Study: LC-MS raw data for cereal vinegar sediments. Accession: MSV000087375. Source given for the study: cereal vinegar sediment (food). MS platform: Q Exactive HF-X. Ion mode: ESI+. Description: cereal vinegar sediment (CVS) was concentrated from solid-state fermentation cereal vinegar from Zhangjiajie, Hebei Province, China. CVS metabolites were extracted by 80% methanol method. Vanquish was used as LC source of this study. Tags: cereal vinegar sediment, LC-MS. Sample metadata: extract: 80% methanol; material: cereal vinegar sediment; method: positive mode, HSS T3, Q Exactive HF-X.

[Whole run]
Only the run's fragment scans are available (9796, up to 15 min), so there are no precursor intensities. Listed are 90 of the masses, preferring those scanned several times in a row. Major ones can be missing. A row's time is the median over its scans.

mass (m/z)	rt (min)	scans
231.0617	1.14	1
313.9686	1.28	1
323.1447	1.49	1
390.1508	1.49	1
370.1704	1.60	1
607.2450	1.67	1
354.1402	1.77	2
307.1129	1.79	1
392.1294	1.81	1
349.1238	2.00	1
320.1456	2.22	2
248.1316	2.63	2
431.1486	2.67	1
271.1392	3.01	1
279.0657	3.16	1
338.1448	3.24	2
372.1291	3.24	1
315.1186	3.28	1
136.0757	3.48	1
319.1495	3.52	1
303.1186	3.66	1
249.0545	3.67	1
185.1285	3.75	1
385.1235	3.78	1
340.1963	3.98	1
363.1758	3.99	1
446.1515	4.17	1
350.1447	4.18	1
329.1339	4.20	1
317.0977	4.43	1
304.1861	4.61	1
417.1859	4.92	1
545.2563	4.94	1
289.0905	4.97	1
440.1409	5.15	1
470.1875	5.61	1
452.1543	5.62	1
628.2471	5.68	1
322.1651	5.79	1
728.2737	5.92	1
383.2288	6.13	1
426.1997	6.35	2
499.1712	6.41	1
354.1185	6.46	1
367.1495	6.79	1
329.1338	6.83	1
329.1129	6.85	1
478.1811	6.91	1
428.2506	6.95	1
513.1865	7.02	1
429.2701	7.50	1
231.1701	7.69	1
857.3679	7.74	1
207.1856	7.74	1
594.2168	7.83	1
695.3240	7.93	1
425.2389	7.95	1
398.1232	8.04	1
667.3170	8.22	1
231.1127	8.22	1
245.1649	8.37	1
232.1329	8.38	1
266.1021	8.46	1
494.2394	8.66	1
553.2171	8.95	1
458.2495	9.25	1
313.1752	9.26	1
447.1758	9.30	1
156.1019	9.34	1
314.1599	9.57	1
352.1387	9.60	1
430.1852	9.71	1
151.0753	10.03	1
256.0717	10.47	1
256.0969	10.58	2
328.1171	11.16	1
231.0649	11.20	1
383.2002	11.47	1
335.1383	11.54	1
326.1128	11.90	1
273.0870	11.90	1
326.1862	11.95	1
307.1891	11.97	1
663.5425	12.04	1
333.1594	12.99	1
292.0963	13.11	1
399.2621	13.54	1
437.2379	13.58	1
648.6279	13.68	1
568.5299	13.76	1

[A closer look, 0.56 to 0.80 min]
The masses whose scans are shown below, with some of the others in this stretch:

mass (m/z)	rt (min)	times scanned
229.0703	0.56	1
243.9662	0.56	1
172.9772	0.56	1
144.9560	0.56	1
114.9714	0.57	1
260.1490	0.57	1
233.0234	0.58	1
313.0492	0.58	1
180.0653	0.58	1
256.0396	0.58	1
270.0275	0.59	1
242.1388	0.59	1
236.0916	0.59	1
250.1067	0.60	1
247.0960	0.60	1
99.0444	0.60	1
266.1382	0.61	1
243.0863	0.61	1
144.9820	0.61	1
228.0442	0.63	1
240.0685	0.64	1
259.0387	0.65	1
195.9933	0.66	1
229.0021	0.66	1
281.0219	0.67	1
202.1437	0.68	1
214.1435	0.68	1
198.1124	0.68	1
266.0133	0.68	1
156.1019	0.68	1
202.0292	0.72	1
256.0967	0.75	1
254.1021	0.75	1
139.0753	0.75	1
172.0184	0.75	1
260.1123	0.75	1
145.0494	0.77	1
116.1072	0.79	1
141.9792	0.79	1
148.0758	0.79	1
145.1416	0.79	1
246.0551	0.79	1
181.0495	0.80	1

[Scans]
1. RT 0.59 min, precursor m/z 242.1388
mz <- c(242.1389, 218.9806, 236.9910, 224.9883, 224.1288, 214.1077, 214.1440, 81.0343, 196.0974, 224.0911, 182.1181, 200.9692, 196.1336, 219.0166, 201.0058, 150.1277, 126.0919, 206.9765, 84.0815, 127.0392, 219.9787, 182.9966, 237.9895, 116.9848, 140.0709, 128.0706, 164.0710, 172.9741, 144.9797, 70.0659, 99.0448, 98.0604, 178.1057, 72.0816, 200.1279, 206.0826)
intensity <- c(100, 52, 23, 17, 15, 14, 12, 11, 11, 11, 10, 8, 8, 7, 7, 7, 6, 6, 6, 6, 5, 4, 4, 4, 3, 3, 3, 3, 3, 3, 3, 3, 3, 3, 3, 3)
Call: Best ion formula, uncertain: C12H20NO4+. This ion alone may not settle the call.

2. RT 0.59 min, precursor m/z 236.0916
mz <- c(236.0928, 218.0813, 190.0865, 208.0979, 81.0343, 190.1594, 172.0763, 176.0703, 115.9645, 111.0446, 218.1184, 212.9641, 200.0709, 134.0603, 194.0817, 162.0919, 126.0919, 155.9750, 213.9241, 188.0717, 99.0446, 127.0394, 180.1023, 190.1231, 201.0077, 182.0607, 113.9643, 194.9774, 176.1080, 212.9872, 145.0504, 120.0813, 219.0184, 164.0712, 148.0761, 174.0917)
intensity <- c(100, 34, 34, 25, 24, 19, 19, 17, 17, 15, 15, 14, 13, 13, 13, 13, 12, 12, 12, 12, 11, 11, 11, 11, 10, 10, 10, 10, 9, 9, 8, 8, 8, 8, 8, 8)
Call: Composition C12H14NO4+; not identified further. Confidence 0.99.
Annotated peaks: 236.0928: C12H14NO4+ (precursor); 218.0813: C12H12NO3+ loss of H2O; 208.0979: C11H14NO3+ loss of CO; 200.0709: C12H10NO2+ loss of 2 H2O; 194.0817: C10H12NO3+ loss of C2H2O; 190.0865: C11H12NO2+ loss of CH2O2; 188.0717: C11H10NO2+ loss of CH4O2; 182.0607: C12H8NO+ loss of 3 H2O; 180.1023: C10H14NO2+ loss of C2O2; 174.0917: C11H12NO+ loss of CH2O3; 172.0763: C11H10NO+ loss of CH2O2 + H2O; 164.0712: C9H10NO2+ loss of C3H4O2; 162.0919: C10H12NO+ loss of C2H2O3; 148.0761: C9H10NO+ loss of C3H4O3; 145.0504: C6H9O4+ loss of C6H5N; 134.0603: C8H8NO+ loss of C4H6O3; 127.0394: C6H7O3+ loss of C6H7NO; 120.0813: C8H10N+ loss of C4H4O4; 111.0446: C6H7O2+ loss of C6H7NO2; 99.0446: C5H7O2+ loss of C7H7NO2; 81.0343: C5H5O+ loss of C7H9NO3

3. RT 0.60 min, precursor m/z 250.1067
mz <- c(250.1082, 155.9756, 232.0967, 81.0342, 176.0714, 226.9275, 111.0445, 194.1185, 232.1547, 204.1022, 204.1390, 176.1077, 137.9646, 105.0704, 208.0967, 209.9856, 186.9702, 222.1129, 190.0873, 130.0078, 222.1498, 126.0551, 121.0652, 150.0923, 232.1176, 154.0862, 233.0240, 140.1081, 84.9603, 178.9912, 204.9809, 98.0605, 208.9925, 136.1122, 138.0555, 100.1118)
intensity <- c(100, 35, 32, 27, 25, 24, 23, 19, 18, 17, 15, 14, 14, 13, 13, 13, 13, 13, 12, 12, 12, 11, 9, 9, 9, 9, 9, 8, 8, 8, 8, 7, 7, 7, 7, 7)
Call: Precursor loses H2O to 232.0967, C2H2O to 208.0967, CH2O2 to 204.1022, C2H2O3 to 176.1077. Fragments with one fitting formula: 150.0923 C9H12NO+, 140.1081 C8H14NO+, 138.0555 C7H8NO2+, 136.1122 C9H14N+, 121.0652 C8H9O+, 111.0445 C6H7O2+, 105.0704 C8H9+, 98.0605 C5H8NO+, 81.0342 C5H5O+. Formula: undetermined. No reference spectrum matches.

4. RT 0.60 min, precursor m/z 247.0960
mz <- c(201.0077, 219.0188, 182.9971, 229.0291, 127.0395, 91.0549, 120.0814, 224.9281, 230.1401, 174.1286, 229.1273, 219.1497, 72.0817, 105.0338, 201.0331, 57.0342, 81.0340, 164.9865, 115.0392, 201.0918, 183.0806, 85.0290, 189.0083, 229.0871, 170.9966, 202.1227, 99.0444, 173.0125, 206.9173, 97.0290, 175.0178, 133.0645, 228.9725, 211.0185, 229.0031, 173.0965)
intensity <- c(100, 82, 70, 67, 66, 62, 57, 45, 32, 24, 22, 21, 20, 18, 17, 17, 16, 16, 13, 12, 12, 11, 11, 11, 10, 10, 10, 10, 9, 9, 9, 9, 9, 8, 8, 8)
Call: Precursor loses H2O to 229.0871, CH2O2 to 201.0918, CH2O2 + H2O to 183.0806. Fragments with one fitting formula: 127.0395 C6H7O3+, 115.0392 C5H7O3+, 99.0444 C5H7O2+, 97.0290 C5H5O2+, 91.0549 C7H7+, 85.0290 C4H5O2+, 81.0340 C5H5O+, 72.0817 C4H10N+, 57.0342 C3H5O+. Formula: undetermined. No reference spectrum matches.

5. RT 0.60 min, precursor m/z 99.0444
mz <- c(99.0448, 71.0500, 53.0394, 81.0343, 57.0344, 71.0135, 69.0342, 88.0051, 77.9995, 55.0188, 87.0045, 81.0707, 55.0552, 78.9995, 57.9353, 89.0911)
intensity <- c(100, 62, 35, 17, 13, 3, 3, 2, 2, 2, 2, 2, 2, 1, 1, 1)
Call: Composition C5H7O2+; not identified further. Confidence 1.00.
Annotated peaks: 99.0448: C5H7O2+ (precursor); 81.0343: C5H5O+ loss of H2O; 71.0500: C4H7O+ loss of CO; 71.0135: C3H3O2+ loss of C2H4; 69.0342: C4H5O+ loss of CH2O; 57.0344: C3H5O+ loss of C2H2O; 53.0394: C4H5+ loss of CH2O2

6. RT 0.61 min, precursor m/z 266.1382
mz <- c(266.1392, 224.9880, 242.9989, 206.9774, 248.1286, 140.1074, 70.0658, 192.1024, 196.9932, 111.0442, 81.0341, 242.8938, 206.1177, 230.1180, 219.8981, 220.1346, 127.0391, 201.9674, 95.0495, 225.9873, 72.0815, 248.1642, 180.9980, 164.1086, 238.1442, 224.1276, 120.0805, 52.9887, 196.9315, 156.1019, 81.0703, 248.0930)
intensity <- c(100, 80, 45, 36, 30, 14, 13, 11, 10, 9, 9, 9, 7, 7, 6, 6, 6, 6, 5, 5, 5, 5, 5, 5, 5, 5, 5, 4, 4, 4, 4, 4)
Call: Best ion formula, uncertain: C14H20NO4+. This spectrum alone may not be enough to confirm it.

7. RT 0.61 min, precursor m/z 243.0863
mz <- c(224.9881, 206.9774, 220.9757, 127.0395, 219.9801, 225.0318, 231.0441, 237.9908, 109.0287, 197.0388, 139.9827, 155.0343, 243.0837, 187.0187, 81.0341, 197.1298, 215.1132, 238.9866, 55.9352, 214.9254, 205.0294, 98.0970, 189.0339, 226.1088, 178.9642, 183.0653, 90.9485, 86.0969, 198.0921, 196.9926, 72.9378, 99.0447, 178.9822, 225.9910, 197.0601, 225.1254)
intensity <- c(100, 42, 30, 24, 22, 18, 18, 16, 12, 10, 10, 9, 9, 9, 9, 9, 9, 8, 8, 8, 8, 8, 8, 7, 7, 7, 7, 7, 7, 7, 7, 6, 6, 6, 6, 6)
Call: Fragments with one fitting formula: 127.0395 C6H7O3+, 109.0287 C6H5O2+, 99.0447 C5H7O2+, 81.0341 C5H5O+. Formula: undetermined. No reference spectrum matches.

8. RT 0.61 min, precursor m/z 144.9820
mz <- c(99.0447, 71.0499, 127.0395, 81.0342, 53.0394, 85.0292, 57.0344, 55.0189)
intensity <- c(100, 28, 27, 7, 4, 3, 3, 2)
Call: Formula: undetermined. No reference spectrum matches.

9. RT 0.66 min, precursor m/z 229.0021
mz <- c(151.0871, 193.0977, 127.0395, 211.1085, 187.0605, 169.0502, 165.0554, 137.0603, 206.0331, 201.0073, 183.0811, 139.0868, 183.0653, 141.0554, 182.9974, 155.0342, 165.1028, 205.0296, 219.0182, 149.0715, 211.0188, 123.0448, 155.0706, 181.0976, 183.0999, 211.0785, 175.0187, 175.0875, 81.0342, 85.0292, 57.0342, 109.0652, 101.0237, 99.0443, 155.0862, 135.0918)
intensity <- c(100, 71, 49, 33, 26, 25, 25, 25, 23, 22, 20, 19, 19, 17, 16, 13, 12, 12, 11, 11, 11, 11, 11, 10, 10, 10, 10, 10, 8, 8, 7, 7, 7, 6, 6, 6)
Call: Precursor loses CO to 201.0073, CH2O2 to 182.9974. Fragments with one fitting formula: 101.0237 C4H5O3+, 85.0292 C4H5O2+, 81.0342 C5H5O+, 57.0342 C3H5O+. Formula: undetermined. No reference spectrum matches.

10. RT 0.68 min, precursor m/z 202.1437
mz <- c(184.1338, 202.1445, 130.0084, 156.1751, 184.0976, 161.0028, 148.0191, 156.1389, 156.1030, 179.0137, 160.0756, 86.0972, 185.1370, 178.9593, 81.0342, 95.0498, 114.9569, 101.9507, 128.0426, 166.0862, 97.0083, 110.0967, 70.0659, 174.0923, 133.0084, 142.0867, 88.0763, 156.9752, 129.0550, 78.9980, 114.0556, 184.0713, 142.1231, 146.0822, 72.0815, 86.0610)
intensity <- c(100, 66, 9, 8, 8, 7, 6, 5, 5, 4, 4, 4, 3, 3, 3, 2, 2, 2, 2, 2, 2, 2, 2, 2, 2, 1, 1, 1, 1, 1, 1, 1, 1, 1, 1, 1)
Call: C10H20NO3+; most likely C10H19NO3 as [M+H]+. No structure assigned. Confidence 0.95.
Annotated peaks: 202.1445: C10H20NO3+ (precursor); 184.1338: C10H18NO2+ loss of H2O; 156.1389: C9H18NO+ loss of CH2O2; 156.1030: C8H14NO2+ loss of C2H6O

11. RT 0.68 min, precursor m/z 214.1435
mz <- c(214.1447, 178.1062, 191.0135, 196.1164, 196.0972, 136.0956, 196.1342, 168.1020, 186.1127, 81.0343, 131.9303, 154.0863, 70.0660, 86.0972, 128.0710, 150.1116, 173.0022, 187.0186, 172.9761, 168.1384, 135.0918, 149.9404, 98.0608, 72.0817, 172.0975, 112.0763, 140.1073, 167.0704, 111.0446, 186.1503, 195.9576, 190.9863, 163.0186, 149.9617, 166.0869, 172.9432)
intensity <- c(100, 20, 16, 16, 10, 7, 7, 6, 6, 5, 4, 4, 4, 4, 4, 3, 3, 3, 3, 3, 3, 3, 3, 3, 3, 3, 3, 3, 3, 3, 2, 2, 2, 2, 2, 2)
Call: C11H20NO3+; most likely C11H19NO3 as [M+H]+. No structure assigned.

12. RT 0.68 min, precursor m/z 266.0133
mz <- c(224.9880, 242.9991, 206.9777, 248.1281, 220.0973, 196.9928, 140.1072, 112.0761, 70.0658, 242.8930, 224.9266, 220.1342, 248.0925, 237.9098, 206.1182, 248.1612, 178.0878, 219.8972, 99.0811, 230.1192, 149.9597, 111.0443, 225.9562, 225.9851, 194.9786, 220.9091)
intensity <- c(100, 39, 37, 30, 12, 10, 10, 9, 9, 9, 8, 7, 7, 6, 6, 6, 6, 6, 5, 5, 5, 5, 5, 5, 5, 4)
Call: Formula: undetermined. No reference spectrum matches.

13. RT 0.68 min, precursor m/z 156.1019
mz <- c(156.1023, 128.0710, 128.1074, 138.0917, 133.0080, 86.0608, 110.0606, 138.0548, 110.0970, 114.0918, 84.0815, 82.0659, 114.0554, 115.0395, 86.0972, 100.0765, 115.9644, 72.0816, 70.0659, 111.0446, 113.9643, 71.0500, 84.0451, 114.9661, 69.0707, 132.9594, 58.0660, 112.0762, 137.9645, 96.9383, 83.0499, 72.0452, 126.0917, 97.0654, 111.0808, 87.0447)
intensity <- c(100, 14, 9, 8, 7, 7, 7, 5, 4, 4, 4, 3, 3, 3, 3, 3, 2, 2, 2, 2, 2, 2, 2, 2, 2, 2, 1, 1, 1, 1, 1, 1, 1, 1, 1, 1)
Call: Composition C8H14NO2+; not identified further. Confidence 1.00.
Annotated peaks: 156.1023: C8H14NO2+ (precursor); 138.0917: C8H12NO+ loss of H2O; 128.1074: C7H14NO+ loss of CO; 128.0710: C6H10NO2+ loss of C2H4; 126.0917: C7H12NO+ loss of CH2O; 114.0918: C6H12NO+ loss of C2H2O; 114.0554: C5H8NO2+ loss of C3H6; 112.0762: C6H10NO+ loss of C2H4O; 111.0808: C7H11O+ loss of CH3NO; 111.0446: C6H7O2+ loss of C2H7N; 110.0970: C7H12N+ loss of CH2O2; 110.0606: C6H8NO+ loss of C2H6O; 100.0765: C5H10NO+ loss of C3H4O; 97.0654: C6H9O+ loss of C2H5NO; 87.0447: C4H7O2+ loss of C4H7N; 86.0972: C5H12N+ loss of C3H2O2; 86.0608: C4H8NO+ loss of C4H6O; 84.0815: C5H10N+ loss of C3H4O2; 84.0451: C4H6NO+ loss of C4H8O; 83.0499: C5H7O+ loss of C3H7NO; 82.0659: C5H8N+ loss of C3H6O2; 72.0816: C4H10N+ loss of C4H4O2; 72.0452: C3H6NO+ loss of C5H8O; 71.0500: C4H7O+ loss of C4H7NO; 70.0659: C4H8N+ loss of C4H6O2; 69.0707: C5H9+ loss of C3H5NO2; 58.0660: C3H8N+ loss of C5H6O2

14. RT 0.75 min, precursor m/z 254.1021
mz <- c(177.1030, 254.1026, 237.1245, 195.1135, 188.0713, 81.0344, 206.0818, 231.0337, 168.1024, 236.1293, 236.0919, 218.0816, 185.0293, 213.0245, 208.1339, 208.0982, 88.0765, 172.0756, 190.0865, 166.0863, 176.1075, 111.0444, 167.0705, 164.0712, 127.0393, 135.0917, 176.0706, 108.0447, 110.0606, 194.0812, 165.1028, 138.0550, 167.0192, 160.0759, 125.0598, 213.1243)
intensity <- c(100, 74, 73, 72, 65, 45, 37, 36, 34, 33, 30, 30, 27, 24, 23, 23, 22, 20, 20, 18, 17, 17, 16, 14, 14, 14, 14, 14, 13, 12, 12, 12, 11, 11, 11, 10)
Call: Composition C12H16NO5+; not identified further. This ion alone may not settle the call. Confidence 0.95.
Annotated peaks: 254.1026: C12H16NO5+ (precursor); 236.0919: C12H14NO4+ loss of H2O; 218.0816: C12H12NO3+ loss of 2 H2O; 208.0982: C11H14NO3+ loss of CH2O2; 206.0818: C11H12NO3+ loss of CH4O2; 194.0812: C10H12NO3+ loss of C2H4O2; 190.0865: C11H12NO2+ loss of CH2O2 + H2O; 188.0713: C11H10NO2+; 176.1075: C11H14NO+ loss of CH2O4; 176.0706: C10H10NO2+ loss of C2H6O3; 172.0756: C11H10NO+; 168.1024: C9H14NO2+ loss of C3H2O3; 167.0705: C9H11O3+ loss of C3H5NO2; 166.0863: C9H12NO2+ loss of C3H4O3; 164.0712: C9H10NO2+ loss of C3H6O3; 160.0759: C10H10NO+ loss of C2H6O4; 138.0550: C7H8NO2+ loss of C5H8O3; 127.0393: C6H7O3+ loss of C6H9NO2; 125.0598: C7H9O2+ loss of C5H7NO3; 111.0444: C6H7O2+ loss of C6H9NO3; 110.0606: C6H8NO+ loss of C6H8O4; 108.0447: C6H6NO+ loss of C6H10O4; 88.0765: C4H10NO+ loss of C8H6O4; 81.0344: C5H5O+ loss of C7H11NO4

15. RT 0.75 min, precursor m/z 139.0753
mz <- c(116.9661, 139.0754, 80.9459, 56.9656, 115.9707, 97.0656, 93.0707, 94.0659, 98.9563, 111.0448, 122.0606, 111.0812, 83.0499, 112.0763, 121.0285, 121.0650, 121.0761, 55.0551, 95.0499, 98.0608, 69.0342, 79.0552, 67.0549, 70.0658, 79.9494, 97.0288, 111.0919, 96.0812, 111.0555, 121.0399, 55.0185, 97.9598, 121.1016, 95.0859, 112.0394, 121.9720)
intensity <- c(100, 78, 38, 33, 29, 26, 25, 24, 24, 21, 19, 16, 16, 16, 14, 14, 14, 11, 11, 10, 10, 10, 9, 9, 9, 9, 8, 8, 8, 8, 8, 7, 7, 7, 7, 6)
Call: Composition C8H11O2+; not identified further.

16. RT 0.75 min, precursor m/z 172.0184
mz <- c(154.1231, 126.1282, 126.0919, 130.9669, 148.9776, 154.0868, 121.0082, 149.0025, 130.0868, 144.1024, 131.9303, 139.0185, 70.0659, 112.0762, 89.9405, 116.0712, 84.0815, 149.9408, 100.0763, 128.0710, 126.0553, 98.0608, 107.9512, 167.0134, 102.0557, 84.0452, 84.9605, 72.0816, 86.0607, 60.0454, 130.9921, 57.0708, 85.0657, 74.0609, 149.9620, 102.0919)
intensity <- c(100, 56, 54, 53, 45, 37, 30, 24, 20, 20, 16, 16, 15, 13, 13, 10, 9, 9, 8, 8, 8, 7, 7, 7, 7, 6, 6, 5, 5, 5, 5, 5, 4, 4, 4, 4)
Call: Fragments with one fitting formula: 84.0452 C4H6NO+. Formula: undetermined. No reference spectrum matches.

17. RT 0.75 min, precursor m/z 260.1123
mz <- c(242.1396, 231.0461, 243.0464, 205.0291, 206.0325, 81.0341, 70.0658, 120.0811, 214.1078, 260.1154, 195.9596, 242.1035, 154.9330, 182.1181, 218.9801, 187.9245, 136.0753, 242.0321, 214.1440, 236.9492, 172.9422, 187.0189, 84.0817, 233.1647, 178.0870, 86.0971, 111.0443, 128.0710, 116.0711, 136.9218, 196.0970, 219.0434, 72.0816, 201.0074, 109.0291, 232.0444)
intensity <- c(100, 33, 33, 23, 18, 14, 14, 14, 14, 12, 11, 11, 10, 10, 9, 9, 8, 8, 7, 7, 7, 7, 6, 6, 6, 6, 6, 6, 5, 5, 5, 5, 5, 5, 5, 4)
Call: Best ion formula, uncertain: C11H18NO6+. This ion alone may not settle the call. Some main peaks are unassigned, so the spectrum may be mixed.

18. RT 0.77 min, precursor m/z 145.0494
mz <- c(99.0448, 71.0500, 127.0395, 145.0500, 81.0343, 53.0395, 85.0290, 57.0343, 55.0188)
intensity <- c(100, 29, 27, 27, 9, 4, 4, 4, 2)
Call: Composition C6H9O4+; not identified further. Confidence 1.00.
Annotated peaks: 145.0500: C6H9O4+ (precursor); 127.0395: C6H7O3+ loss of H2O; 99.0448: C5H7O2+ loss of CH2O2; 81.0343: C5H5O+ loss of CH2O2 + H2O; 71.0500: C4H7O+ loss of C2H2O3

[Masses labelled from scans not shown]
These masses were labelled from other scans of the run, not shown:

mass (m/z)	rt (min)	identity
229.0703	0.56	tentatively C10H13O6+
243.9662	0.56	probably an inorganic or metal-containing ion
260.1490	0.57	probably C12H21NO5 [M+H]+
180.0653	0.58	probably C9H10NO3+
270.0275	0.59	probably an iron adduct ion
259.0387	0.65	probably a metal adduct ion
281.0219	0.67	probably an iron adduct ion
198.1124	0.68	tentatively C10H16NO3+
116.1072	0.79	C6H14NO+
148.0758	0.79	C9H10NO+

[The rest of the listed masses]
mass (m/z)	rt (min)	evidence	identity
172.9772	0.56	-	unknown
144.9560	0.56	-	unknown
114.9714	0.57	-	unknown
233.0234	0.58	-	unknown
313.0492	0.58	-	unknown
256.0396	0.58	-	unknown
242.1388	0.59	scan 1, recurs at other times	tentatively C12H20NO4+ (perhaps background, or a peak's tail)
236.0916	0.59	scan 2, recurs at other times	C12H14NO4+ (perhaps background, or a peak's tail)
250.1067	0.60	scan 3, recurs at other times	unknown (perhaps background, or a peak's tail)
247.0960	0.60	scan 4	unknown
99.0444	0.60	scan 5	C5H7O2+
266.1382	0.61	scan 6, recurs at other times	tentatively C14H20NO4+ (perhaps background, or a peak's tail)
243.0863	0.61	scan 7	unknown
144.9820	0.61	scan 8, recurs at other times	unknown (perhaps background, or a peak's tail)
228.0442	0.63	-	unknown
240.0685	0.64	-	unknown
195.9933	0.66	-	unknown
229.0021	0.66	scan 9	unknown
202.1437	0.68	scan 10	probably C10H19NO3 [M+H]+
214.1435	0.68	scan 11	probably C11H19NO3 [M+H]+
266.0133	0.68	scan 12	unknown
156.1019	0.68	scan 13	C8H14NO2+
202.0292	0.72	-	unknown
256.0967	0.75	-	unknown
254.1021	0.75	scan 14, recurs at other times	probably C12H16NO5+ (perhaps background, or a peak's tail)
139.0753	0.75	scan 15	probably C8H11O2+
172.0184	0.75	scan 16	unknown
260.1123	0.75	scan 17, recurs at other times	tentatively C11H18NO6+ (the spectrum may be mixed) (perhaps background, or a peak's tail)
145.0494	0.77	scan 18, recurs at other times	C6H9O4+ (perhaps background, or a peak's tail)
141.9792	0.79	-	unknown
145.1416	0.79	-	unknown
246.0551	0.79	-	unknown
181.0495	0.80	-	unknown